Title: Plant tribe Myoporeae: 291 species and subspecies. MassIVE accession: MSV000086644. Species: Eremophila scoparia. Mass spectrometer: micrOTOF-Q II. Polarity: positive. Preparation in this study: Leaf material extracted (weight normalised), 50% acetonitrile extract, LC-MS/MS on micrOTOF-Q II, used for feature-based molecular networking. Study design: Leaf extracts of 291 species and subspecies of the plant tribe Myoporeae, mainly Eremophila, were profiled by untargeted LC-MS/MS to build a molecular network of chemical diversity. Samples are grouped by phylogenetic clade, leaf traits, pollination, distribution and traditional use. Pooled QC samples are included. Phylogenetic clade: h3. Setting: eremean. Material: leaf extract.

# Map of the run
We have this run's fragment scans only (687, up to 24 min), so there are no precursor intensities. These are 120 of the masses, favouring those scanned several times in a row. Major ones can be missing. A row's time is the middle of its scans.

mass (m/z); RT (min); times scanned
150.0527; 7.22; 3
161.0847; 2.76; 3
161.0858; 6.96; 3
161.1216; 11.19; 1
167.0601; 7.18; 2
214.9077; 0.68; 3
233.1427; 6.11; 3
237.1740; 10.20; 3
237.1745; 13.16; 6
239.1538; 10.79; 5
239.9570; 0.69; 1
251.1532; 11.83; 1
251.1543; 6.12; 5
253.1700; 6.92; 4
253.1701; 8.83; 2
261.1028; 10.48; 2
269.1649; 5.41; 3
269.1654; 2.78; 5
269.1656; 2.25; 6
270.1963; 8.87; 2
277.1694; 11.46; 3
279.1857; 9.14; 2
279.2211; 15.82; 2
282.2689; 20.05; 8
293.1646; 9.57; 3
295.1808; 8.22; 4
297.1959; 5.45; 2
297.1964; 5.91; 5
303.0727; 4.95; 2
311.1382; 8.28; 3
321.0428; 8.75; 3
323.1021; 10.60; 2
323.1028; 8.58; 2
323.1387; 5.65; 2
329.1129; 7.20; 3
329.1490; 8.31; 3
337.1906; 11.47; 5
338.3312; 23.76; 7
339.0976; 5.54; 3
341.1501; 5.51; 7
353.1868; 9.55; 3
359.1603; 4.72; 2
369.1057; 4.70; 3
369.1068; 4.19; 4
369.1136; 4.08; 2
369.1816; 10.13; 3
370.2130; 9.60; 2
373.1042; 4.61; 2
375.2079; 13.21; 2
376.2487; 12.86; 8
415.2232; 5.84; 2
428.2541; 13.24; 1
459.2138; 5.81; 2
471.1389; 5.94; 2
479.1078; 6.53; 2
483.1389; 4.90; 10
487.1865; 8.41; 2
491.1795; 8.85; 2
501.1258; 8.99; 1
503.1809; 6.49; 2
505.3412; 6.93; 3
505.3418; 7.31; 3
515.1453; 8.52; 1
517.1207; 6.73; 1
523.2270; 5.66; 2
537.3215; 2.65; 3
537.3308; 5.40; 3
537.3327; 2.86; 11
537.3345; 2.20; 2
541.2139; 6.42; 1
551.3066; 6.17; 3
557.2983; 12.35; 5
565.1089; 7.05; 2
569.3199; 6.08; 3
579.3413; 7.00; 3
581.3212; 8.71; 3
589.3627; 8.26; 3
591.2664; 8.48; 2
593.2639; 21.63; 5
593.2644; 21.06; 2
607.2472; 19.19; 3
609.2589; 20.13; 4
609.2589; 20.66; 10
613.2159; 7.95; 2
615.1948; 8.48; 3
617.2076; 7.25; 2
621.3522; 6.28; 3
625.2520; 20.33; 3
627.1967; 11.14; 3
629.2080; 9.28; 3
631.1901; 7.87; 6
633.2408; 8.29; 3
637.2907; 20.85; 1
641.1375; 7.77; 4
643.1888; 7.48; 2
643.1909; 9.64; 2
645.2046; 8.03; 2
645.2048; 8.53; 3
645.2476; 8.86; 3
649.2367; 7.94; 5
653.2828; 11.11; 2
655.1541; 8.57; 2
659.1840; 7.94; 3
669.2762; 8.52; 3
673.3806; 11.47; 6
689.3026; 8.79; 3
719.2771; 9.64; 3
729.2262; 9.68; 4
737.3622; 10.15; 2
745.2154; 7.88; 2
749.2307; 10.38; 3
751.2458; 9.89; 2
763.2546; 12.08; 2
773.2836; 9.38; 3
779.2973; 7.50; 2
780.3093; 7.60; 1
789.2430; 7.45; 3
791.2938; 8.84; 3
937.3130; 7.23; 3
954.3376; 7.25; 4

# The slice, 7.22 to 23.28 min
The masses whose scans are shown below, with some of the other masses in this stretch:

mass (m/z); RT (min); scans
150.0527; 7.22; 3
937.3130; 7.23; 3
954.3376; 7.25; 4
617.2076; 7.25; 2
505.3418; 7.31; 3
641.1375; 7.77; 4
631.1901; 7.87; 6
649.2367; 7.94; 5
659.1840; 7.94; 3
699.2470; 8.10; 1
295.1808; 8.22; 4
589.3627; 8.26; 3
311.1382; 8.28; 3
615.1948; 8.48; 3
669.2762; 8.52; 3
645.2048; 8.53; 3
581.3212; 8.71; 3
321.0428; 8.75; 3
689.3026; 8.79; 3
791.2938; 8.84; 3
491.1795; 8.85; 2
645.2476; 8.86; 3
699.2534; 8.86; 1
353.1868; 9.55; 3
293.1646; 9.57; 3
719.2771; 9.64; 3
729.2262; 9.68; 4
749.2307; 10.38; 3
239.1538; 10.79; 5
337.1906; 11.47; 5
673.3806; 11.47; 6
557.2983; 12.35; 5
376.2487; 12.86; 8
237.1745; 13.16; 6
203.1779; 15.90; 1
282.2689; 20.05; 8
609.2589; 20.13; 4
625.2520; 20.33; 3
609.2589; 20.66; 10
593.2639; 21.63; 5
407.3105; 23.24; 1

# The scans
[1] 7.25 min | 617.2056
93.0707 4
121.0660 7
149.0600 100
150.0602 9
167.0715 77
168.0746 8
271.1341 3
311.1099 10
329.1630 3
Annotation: Tentative composition C27H37O16+.
Peak formulas, by exact mass: 167.0715 C9H11O3+ | 149.0600 C9H9O2+ | 121.0660 C8H9O+

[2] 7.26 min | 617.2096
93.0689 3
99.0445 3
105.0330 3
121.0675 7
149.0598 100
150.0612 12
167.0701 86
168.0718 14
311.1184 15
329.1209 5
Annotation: Tentative composition C27H37O16+.
Peak formulas, by exact mass: 329.1209 C15H21O8+ | 167.0701 C9H11O3+ | 149.0598 C9H9O2+

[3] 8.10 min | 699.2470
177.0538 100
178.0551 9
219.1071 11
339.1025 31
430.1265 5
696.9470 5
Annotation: Tentative composition C32H43O17+.
Peak formulas, by exact mass: 339.1025 C23H15O3+ | 177.0538 C10H9O3+

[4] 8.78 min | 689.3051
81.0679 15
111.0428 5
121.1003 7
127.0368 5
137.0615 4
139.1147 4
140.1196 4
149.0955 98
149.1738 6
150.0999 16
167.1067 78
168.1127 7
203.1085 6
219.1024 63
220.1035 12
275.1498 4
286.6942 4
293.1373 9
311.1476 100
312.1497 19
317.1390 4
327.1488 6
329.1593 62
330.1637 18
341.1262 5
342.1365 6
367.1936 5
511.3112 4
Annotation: Tentative composition C32H49O16+.
Peak formulas, by exact mass: 341.1262 C16H21O8+ | 329.1593 C16H25O7+ | 311.1476 C16H23O6+ | 293.1373 C16H21O5+ | 275.1498 C13H23O6+ | 219.1024 C13H15O3+ | 203.1085 C13H15O2+ | 167.1067 C10H15O2+ | 149.0955 C10H13O+ | 121.1003 C9H13+ | 111.0428 C6H7O2+ | 81.0679 C6H9+

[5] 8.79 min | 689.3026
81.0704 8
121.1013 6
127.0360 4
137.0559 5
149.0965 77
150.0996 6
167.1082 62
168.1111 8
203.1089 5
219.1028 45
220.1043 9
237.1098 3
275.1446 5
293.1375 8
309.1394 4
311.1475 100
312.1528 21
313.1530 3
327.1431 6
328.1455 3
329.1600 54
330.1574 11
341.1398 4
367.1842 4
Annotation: Tentative composition C32H49O16+.
Peak formulas, by exact mass: 329.1600 C16H25O7+ | 327.1431 C16H23O7+ | 311.1475 C16H23O6+ | 293.1375 C16H21O5+ | 275.1446 C20H19O+ | 219.1028 C13H15O3+ | 167.1082 C10H15O2+ | 149.0965 C10H13O+ | 121.1013 C9H13+ | 81.0704 C6H9+

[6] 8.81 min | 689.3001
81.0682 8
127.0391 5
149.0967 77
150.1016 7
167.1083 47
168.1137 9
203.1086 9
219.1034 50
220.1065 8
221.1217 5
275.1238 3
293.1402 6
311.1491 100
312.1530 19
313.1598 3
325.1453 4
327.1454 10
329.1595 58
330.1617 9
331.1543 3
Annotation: Tentative composition C32H49O16+.
Peak formulas, by exact mass: 329.1595 C16H25O7+ | 327.1454 C16H23O7+ | 311.1491 C16H23O6+ | 293.1402 C16H21O5+ | 219.1034 C13H15O3+ | 203.1086 C13H15O2+ | 167.1083 C10H15O2+ | 149.0967 C10H13O+ | 127.0391 C6H7O3+ | 81.0682 C6H9+

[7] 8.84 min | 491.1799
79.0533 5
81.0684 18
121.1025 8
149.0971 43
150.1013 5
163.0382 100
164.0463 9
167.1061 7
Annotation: Tentative composition C27H27N2O7+.
Peak formulas, by exact mass: 167.1061 C10H15O2+ | 163.0382 C9H7O3+ | 149.0971 C10H13O+ | 121.1025 C9H13+ | 81.0684 C6H9+ | 79.0533 C6H7+

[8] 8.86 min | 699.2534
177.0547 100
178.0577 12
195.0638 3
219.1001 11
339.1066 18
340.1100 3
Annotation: Tentative composition C32H43O17+.
Peak formulas, by exact mass: 339.1066 C16H19O8+ | 219.1001 C13H15O3+ | 177.0547 C10H9O3+

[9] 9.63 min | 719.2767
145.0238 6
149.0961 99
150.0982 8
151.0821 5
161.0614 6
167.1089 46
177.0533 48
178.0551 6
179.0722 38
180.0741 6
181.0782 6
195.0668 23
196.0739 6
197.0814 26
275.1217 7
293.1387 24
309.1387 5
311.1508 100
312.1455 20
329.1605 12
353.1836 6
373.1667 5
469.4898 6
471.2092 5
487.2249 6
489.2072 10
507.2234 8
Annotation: Tentative composition C32H47O18+.
Peak formulas, by exact mass: 489.2072 C26H33O9+ | 471.2092 C19H35O13+ | 353.1836 C15H29O9+ | 329.1605 C16H25O7+ | 311.1508 C16H23O6+ | 293.1387 C16H21O5+ | 197.0814 C10H13O4+ | 195.0668 C10H11O4+ | 179.0722 C10H11O3+ | 177.0533 C10H9O3+ | 161.0614 C10H9O2+ | 149.0961 C10H13O+

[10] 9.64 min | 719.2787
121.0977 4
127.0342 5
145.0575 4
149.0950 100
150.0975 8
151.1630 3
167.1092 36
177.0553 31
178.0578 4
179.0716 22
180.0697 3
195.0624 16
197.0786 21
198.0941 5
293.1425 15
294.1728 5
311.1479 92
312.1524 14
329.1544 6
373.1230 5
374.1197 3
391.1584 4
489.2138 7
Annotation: Tentative composition C32H47O18+.
Peak formulas, by exact mass: 373.1230 C27H17O2+ | 329.1544 C23H21O2+ | 311.1479 C16H23O6+ | 197.0786 C10H13O4+ | 179.0716 C10H11O3+ | 177.0553 C10H9O3+ | 149.0950 C10H13O+

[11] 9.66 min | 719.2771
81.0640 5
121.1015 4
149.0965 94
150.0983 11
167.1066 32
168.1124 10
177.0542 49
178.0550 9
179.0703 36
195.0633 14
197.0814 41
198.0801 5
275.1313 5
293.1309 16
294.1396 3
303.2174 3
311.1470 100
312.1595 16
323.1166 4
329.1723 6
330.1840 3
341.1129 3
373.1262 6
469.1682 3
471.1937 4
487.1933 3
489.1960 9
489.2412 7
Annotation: Tentative composition C32H47O18+.
Peak formulas, by exact mass: 489.1960 C22H33O12+ | 329.1723 C20H25O4+ | 311.1470 C16H23O6+ | 293.1309 C23H17+ | 197.0814 C10H13O4+ | 195.0633 C10H11O4+ | 179.0703 C10H11O3+ | 177.0542 C10H9O3+ | 167.1066 C10H15O2+ | 149.0965 C10H13O+

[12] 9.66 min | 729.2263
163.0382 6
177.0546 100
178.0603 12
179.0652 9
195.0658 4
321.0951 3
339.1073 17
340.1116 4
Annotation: Tentative composition C32H41O19+.
Peak formulas, by exact mass: 339.1073 C16H19O8+ | 195.0658 C10H11O4+ | 177.0546 C10H9O3+ | 163.0382 C9H7O3+

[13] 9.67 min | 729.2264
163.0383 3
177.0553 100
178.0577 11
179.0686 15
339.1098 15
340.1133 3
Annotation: Tentative composition C32H41O19+.
Peak formulas, by exact mass: 339.1098 C16H19O8+ | 179.0686 C10H11O3+ | 177.0553 C10H9O3+

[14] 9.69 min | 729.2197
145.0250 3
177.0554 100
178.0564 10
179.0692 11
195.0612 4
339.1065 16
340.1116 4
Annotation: Tentative composition C32H41O19+.
Peak formulas, by exact mass: 339.1065 C16H19O8+ | 179.0692 C10H11O3+ | 177.0554 C10H9O3+

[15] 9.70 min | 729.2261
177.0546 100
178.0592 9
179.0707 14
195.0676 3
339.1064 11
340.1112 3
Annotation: Tentative composition C32H41O19+.
Peak formulas, by exact mass: 339.1064 C16H19O8+ | 179.0707 C10H11O3+ | 177.0546 C10H9O3+

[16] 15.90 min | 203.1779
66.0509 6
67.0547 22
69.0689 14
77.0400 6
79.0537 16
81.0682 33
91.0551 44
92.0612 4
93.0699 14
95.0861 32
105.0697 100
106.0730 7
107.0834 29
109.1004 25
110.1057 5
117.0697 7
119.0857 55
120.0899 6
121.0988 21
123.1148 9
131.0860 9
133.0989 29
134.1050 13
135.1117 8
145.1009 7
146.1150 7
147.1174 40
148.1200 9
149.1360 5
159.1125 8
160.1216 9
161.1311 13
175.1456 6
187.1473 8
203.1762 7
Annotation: Tentative composition C15H23+. This scan alone may not settle the call.
Peak formulas, by exact mass: 187.1473 C14H19+ (CH4 lost) | 161.1311 C12H17+ (C3H6 lost) | 147.1174 C11H15+ (C4H8 lost) | 145.1009 C11H13+ (C4H10 lost) | 131.0860 C10H11+ (C5H12 lost) | 123.1148 C9H15+ (C6H8 lost) | 119.0857 C9H11+ (C6H12 lost) | 117.0697 C9H9+ (C6H14 lost) | 109.1004 C8H13+ (C7H10 lost) | 105.0697 C8H9+ (C7H14 lost) | 95.0861 C7H11+ | 93.0699 C7H9+ | 91.0551 C7H7+ | 81.0682 C6H9+ | 79.0537 C6H7+ | 77.0400 C6H5+ | 69.0689 C5H9+ | 67.0547 C5H7+

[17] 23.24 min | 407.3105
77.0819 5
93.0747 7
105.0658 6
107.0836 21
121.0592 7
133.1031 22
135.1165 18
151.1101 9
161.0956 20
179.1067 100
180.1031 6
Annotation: C25H43O4+; most likely C25H42O4 as [M+H]+. No structure assigned.
Peak formulas, by exact mass: 179.1067 C11H15O2+ | 161.0956 C11H13O+ | 151.1101 C10H15O+ | 135.1165 C10H15+ | 107.0836 C8H11+
Candidates for C25H42O4 [M+H]+, with the chance of each: 0.21 CCCCCCCCCCCCCC(=O)OC1CC(C)(C)C2=CC(=O)OC2(C)C1 (in silico) | 0.79 something else

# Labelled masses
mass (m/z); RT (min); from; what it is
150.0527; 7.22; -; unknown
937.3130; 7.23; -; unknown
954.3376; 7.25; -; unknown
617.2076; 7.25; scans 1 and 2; tentatively C27H37O16+
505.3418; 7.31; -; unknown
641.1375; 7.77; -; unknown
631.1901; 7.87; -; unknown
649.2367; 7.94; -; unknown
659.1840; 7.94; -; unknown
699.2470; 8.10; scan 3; tentatively C32H43O17+
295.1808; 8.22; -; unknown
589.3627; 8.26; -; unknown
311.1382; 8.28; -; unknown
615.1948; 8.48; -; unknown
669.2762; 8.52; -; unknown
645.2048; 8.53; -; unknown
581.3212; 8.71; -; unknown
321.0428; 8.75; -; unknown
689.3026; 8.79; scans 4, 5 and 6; tentatively C32H49O16+
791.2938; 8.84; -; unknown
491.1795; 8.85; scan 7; tentatively C27H27N2O7+
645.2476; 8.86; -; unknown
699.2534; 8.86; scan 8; tentatively C32H43O17+
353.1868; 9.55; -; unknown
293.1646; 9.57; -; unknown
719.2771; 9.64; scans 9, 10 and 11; tentatively C32H47O18+
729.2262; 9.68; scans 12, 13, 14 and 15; tentatively C32H41O19+
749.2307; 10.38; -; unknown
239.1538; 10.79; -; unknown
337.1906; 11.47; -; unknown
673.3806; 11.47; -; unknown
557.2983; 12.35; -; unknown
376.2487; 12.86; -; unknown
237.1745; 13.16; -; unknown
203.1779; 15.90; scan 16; tentatively C15H23+
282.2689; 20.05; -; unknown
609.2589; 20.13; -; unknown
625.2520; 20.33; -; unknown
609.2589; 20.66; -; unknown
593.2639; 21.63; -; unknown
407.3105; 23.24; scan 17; probably C25H42O4 [M+H]+